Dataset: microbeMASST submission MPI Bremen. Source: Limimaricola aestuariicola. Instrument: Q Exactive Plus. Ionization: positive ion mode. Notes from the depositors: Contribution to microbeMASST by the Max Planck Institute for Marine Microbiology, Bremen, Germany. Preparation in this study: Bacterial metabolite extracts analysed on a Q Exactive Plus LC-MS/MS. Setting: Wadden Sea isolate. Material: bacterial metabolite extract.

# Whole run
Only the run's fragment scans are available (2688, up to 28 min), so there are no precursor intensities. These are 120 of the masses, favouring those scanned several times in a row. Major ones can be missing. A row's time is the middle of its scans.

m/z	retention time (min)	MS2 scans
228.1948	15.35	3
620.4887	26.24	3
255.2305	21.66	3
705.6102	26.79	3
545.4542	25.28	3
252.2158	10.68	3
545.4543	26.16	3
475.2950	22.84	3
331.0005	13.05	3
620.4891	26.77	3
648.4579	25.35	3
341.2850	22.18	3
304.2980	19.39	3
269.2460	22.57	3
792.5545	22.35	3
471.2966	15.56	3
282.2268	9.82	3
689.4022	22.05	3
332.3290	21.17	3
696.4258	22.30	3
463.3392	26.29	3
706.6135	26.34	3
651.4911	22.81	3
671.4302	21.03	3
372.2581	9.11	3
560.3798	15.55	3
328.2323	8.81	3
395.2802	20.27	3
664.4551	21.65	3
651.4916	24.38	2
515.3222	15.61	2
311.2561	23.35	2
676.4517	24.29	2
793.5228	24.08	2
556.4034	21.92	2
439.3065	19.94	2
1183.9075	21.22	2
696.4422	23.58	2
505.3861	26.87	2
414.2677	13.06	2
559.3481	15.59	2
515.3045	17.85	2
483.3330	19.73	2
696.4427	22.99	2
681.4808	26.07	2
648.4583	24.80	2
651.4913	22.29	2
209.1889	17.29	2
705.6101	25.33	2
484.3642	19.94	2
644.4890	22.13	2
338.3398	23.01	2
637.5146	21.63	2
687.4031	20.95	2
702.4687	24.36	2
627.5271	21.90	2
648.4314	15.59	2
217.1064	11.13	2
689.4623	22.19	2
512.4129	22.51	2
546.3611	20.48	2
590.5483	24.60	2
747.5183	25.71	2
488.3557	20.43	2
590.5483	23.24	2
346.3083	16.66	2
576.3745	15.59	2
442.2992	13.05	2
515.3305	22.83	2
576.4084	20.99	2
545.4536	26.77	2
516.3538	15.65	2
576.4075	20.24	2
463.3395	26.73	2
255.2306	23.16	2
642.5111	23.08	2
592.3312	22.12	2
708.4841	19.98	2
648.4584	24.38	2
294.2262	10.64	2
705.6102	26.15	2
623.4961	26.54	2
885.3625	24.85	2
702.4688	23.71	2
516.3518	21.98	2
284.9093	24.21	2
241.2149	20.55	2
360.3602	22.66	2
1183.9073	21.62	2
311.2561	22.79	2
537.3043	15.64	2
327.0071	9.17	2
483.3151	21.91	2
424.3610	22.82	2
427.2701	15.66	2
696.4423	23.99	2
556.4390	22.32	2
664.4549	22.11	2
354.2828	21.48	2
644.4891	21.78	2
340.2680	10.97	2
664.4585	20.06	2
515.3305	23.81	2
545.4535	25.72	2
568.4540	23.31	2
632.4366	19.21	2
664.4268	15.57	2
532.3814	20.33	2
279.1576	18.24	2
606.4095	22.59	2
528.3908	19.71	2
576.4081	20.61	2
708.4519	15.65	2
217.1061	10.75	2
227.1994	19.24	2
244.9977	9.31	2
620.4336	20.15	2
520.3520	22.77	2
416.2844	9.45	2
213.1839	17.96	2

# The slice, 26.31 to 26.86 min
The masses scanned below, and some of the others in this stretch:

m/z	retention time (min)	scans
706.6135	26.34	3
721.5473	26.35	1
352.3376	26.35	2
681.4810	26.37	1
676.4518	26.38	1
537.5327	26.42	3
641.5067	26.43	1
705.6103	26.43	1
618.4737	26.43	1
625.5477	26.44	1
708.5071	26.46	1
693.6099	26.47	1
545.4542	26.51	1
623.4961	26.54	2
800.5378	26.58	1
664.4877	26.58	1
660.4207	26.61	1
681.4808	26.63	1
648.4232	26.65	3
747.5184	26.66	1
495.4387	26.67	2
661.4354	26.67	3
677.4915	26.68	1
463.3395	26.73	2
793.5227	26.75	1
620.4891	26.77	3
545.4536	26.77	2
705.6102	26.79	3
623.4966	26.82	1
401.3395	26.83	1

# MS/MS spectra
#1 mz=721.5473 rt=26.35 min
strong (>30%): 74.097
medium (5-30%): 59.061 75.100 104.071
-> Low-mass fragments fit 104.071 C4H10NO2+, 74.097 C4H12N+, 59.061 C2H7N2+. Formula candidates: C45H73N2O5+ 0.12.

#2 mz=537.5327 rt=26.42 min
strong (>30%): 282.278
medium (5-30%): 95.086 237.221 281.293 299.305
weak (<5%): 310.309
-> Likely N-[2-(hexadecanoylamino)ethyl]hexadecanamide, CCCCCCCCCCCCCCCC(=O)NCCNC(=O)CCCCCCCCCCCCCCC or a close isomer (C34H68N2O2, [M+H]+). Class: Fatty Acyls.
Annotated peaks: 95.086 C7H11+; 237.221 C16H29O+; 282.278 C18H36NO+; 299.305 C18H39N2O+; 310.309 C20H40NO+

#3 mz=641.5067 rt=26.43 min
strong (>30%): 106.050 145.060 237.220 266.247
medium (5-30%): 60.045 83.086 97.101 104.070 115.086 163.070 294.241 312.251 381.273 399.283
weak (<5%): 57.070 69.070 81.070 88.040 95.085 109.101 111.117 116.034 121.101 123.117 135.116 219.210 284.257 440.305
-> Ion C36H69N2O7+, likely [M+H]+ of C36H68N2O7; structure open. Class: Carboxylic acids and derivatives.
Ranked candidates for C36H68N2O7 [M+H]+: 10% CC(C)CCCCCCCCCCCC(=O)OC(CCCCCCCCCCC(C)C)CC(=O)NCC(=O)NC(CO)C(=O)O; 8% Topostin D (D640), CCCCCCCCCCCCCC(CC(=O)NCC(=O)NC(CO)C(=O)O)OC(=O)CCCCCCCCCCCC(C)C; 82% none of these
Annotated peaks: 60.045 C2H6NO+; 69.070 C5H9+; 81.070 C6H9+; 83.086 C6H11+; 88.040 C3H6NO2+; 97.101 C7H13+; 104.070 C4H10NO2+; 106.050 C3H8NO3+; 115.086 C5H11N2O+; 135.116 C10H15+; 145.060 C5H9N2O3+; 163.070 C5H11N2O4+; 219.210 C16H27+; 237.220 C16H29O+; 266.247 C17H32NO+; 284.257 C17H34NO2+; 294.241 C18H32NO2+; 381.273 C21H37N2O4+; 399.283 C21H39N2O5+

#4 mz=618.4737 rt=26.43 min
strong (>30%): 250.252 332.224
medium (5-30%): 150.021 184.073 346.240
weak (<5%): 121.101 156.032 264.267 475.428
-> [M+H]+ of C34H67NO6S; a weak lead is Flavocristamide A, CC(C)CCCCCCCCCC=CC(O)C(CS(=O)(=O)O)NC(=O)CC(O)CCCCCCCCCCCC(C)C or something close to it. Class: Fatty Acyls.
Ranked candidates for C34H67NO6S [M+H]+: 33% Flavocristamide A, CC(C)CCCCCCCCCC=CC(O)C(CS(=O)(=O)O)NC(=O)CC(O)CCCCCCCCCCCC(C)C; 5% CCCCCCCCCCCCC=CC(O)C(CS(=O)(=O)O)NC(=O)C(O)CCCCCCCCCCCCCCC; 62% none of these
Annotated peaks: 121.101 C9H13+; 150.021 C4H8NO3S+; 250.252 C17H32N+; 264.267 C18H34N+; 332.224 C17H34NO3S+; 346.240 C18H36NO3S+

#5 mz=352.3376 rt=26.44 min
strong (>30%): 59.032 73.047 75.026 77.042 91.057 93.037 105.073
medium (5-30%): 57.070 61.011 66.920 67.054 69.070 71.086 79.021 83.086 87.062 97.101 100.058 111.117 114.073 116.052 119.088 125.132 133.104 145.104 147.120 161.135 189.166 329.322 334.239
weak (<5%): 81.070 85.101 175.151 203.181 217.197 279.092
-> Low-mass fragments fit 125.132 C9H17+, 111.117 C8H15+, 97.101 C7H13+, 83.086 C6H11+, 71.086 C5H11+, 69.070 C5H9+, 67.054 C5H7+.

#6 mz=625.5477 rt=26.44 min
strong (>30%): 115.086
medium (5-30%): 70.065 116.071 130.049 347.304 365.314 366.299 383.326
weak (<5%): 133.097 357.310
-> Ion C37H73N2O5+, likely [M+H]+ of C37H72N2O5; structure open. Class: Carboxylic acids and derivatives.
Ranked candidates for C37H72N2O5 [M+H]+: 15% Ornithine-containing lipid, CC(C)CCCCCCCCCCCC(=O)OC(CCCCCCCCCCCC(C)C)CC(=O)NC(CCCN)C(=O)O; 6% CCCCCCCCCCCCCCC(CC(=O)NC(CCCN)C(=O)O)OC(=O)CCCCCCCCCCCC(C)C (in silico); 3% CCCCCCCCCCCCCCC(=O)OC(CCCCCCCCCCCCCC)CC(=O)NC(CCCN)C(=O)O (in silico); 76% none of these
Annotated peaks: 70.065 C4H8N+; 115.086 C5H11N2O+; 116.071 C5H10NO2+; 130.049 C5H8NO3+; 365.314 C22H41N2O2+; 366.299 C22H40NO3+; 383.326 C22H43N2O3+

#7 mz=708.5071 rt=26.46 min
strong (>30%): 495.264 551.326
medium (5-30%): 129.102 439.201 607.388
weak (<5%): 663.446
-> Low-mass fragments fit 129.102 C6H13N2O+. Formula candidates: C46H66N3O3+ 0.11.

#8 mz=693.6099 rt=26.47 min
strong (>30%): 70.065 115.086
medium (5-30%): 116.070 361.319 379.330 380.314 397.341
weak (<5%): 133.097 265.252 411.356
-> Ion C42H81N2O5+, likely [M+H]+ of C42H80N2O5; structure open. Class: Carboxylic acids and derivatives.
Ranked candidates for C42H80N2O5 [M+H]+: 24% CCCCCCCCCCCCCCCC(CC(=O)NC(CCCN)C(=O)O)OC(=O)CCCCCCCCCC1CC1CCCCCC; 3% CCCCCCCCCC=CCCCCCCCC(=O)OC(CCCCCCCCC)CCCCCCCC(=O)NC(CCCN)C(=O)O; 3% CCCCCCCCC=CCCCCCCCCC(=O)OC(CCCCCCCCCCCCCCC)CC(=O)NC(CCCN)C(=O)O (in silico); 70% none of these
Annotated peaks: 70.065 C4H8N+; 115.086 C5H11N2O+; 116.070 C5H10NO2+; 265.252 C18H33O+; 361.319 C23H41N2O+; 379.330 C23H43N2O2+; 380.314 C23H42NO3+; 397.341 C23H45N2O3+

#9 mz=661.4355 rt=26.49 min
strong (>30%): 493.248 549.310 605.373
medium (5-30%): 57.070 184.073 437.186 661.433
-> Low-mass fragments fit 57.070 C4H9+. Formula candidates: C42H62O4P+ 0.41.

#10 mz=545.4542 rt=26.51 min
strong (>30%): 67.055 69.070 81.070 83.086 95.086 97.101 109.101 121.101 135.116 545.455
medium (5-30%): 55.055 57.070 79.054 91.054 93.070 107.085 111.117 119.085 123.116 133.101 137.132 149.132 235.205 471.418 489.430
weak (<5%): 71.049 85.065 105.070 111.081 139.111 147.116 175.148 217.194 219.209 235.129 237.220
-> Best ion formula, uncertain: C35H61O4+.
Annotated peaks: 55.055 C4H7+; 57.070 C4H9+; 67.055 C5H7+; 69.070 C5H9+; 71.049 C4H7O+; 79.054 C6H7+; 81.070 C6H9+; 83.086 C6H11+; 91.054 C7H7+; 93.070 C7H9+; 95.086 C7H11+; 97.101 C7H13+; 105.070 C8H9+; 107.085 C8H11+; 109.101 C8H13+; 111.081 C7H11O+; 111.117 C8H15+; 119.085 C9H11+; 121.101 C9H13+; 123.116 C9H15+; 133.101 C10H13+; 135.116 C10H15+; 137.132 C10H17+; 139.111 C9H15O+; 147.116 C11H15+; 149.132 C11H17+; 175.148 C13H19+; 235.205 C16H27O+; 237.220 C16H29O+; 471.418 C32H55O2+ (loss of C3H6O2); 489.430 C32H57O3+ (loss of C3H4O); 545.455 C35H61O4+ precursor

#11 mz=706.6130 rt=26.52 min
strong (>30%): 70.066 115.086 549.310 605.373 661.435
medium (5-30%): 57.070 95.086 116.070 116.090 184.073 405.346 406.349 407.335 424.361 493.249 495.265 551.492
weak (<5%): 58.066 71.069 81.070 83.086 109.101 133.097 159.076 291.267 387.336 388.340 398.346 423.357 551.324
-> Best ion formula, uncertain: C43H81N2O5+. What was isolated is the M+1 isotope of that ion.

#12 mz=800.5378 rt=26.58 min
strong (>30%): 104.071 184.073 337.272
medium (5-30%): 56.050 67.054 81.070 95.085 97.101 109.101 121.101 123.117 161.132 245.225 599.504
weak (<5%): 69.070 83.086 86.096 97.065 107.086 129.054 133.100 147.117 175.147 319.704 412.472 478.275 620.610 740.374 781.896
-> Best ion formula, uncertain: C41H80NNaO10P+. Another ion of the same compound would help confirm this.
Annotated peaks: 56.050 C3H6N+; 67.054 C5H7+; 81.070 C6H9+; 83.086 C6H11+; 95.085 C7H11+; 97.065 C6H9O+; 97.101 C7H13+; 104.071 C4H10NO2+; 107.086 C8H11+; 109.101 C8H13+; 121.101 C9H13+; 123.117 C9H15+; 161.132 C12H17+; 337.272 C19H38NaO3+; 599.504 C39H67O4+

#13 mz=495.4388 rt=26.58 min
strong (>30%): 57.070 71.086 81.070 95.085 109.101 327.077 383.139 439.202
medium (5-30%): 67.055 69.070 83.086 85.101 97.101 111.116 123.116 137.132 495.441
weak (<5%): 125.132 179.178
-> Composition C31H59O4+; not identified further. Possibly formed in the source.
Annotated peaks: 57.070 C4H9+; 67.055 C5H7+; 69.070 C5H9+; 71.086 C5H11+; 81.070 C6H9+; 83.086 C6H11+; 85.101 C6H13+; 95.085 C7H11+; 97.101 C7H13+; 109.101 C8H13+; 111.116 C8H15+; 123.116 C9H15+; 137.132 C10H17+; 495.441 C31H59O4+ precursor

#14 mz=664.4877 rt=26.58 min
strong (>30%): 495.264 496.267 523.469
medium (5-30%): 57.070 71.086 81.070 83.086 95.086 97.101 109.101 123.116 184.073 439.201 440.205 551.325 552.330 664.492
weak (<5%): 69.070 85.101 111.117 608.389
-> Composition C35H71NO8P+; not identified further. Some main peaks are unassigned, so the spectrum may be mixed.

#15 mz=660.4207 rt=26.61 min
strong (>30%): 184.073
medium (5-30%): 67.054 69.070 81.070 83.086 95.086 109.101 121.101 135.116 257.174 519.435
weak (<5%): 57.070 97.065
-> Best ion formula, uncertain: C34H63NO9P+.
Annotated peaks: 67.054 C5H7+; 69.070 C5H9+; 81.070 C6H9+; 83.086 C6H11+; 95.086 C7H11+; 109.101 C8H13+; 121.101 C9H13+; 135.116 C10H15+; 184.073 C5H15NO4P+; 257.174 C14H25O4+

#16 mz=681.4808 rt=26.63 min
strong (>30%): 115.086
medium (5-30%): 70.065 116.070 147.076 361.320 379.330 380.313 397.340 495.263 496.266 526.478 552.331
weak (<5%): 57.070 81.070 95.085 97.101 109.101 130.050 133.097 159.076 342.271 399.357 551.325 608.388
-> Low-mass fragments fit 147.076 C5H11N2O3+, 116.070 C5H10NO2+, 115.086 C5H11N2O+, 70.065 C4H8N+.

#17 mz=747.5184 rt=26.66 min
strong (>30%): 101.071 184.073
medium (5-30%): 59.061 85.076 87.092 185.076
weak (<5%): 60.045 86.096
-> Low-mass fragments fit 101.071 C4H9N2O+, 87.092 C4H11N2+, 85.076 C4H9N2+, 59.061 C2H7N2+.

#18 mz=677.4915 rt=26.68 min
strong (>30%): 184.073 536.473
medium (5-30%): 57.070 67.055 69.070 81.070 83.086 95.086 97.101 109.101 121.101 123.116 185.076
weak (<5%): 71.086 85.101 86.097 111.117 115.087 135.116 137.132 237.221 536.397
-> Best ion formula, uncertain: C36H71NO8P+. What was isolated is the M+1 isotope of that ion.

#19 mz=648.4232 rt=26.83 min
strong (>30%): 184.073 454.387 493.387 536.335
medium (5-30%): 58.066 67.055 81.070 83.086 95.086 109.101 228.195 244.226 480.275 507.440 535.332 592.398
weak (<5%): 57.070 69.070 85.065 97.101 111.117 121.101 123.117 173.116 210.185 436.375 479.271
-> Ion C33H63NO9P+, likely [M+H]+ of C33H62NO9P; structure open.
Ranked candidates for C33H62NO9P [M+H]+: 18% CCCCCCCCC=CCCCCCCCC(=O)OCC(COP(=O)(O)OCCNC)OC(=O)CCCCCCCC=O (in silico); 82% none of these
Annotated peaks: 58.066 C3H8N+; 67.055 C5H7+; 69.070 C5H9+; 81.070 C6H9+; 83.086 C6H11+; 95.086 C7H11+; 97.101 C7H13+; 109.101 C8H13+; 121.101 C9H13+; 123.117 C9H15+; 173.116 C9H17O3+; 184.073 C5H15NO4P+; 210.185 C13H24NO+; 228.195 C13H26NO2+; 244.226 C14H30NO2+; 454.387 C27H52NO4+; 493.387 C30H53O5+; 507.440 C32H59O4+; 536.335 C26H51NO8P+; 592.398 C30H59NO8P+ (loss of C3H4O)

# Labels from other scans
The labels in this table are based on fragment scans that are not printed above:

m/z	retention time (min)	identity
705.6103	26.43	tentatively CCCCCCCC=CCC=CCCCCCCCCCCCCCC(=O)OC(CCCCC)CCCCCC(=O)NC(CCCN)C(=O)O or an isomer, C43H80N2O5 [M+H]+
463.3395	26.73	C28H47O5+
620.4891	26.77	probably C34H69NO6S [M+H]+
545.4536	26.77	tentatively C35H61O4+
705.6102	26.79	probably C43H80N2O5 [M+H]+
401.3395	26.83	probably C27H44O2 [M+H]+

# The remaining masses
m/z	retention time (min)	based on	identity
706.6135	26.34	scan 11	perhaps an isotope peak of C43H81N2O5+
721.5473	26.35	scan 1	unknown
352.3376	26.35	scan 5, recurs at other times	unknown (perhaps background, or a peak's tail)
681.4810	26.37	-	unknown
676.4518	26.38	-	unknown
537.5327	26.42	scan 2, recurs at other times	likely N-[2-(hexadecanoylamino)ethyl]hexadecanamide or an isomer, C34H68N2O2 [M+H]+, usually a lab contaminant (perhaps background, or a peak's tail)
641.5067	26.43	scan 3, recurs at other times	probably C36H68N2O7 [M+H]+ (perhaps background, or a peak's tail)
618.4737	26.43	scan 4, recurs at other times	tentatively Flavocristamide A or an isomer, C34H67NO6S [M+H]+ (perhaps background, or a peak's tail)
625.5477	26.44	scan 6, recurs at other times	probably C37H72N2O5 [M+H]+ (perhaps background, or a peak's tail)
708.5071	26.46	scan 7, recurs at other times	unknown (perhaps background, or a peak's tail)
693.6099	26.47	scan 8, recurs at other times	probably C42H80N2O5 [M+H]+ (perhaps background, or a peak's tail)
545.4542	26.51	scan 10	tentatively C35H61O4+
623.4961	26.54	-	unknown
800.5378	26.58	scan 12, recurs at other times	tentatively C41H80NNaO10P+ (perhaps background, or a peak's tail)
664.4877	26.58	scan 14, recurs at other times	probably C35H71NO8P+ (the spectrum may be mixed) (perhaps background, or a peak's tail)
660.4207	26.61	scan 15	tentatively C34H63NO9P+
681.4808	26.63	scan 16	unknown
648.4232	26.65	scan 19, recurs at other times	probably C33H62NO9P [M+H]+ (perhaps background, or a peak's tail)
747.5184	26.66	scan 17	unknown
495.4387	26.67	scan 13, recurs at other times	probably C31H59O4+ (perhaps background, or a peak's tail)
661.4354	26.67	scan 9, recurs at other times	unknown (perhaps background, or a peak's tail)
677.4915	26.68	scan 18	perhaps an isotope peak of C36H71NO8P+
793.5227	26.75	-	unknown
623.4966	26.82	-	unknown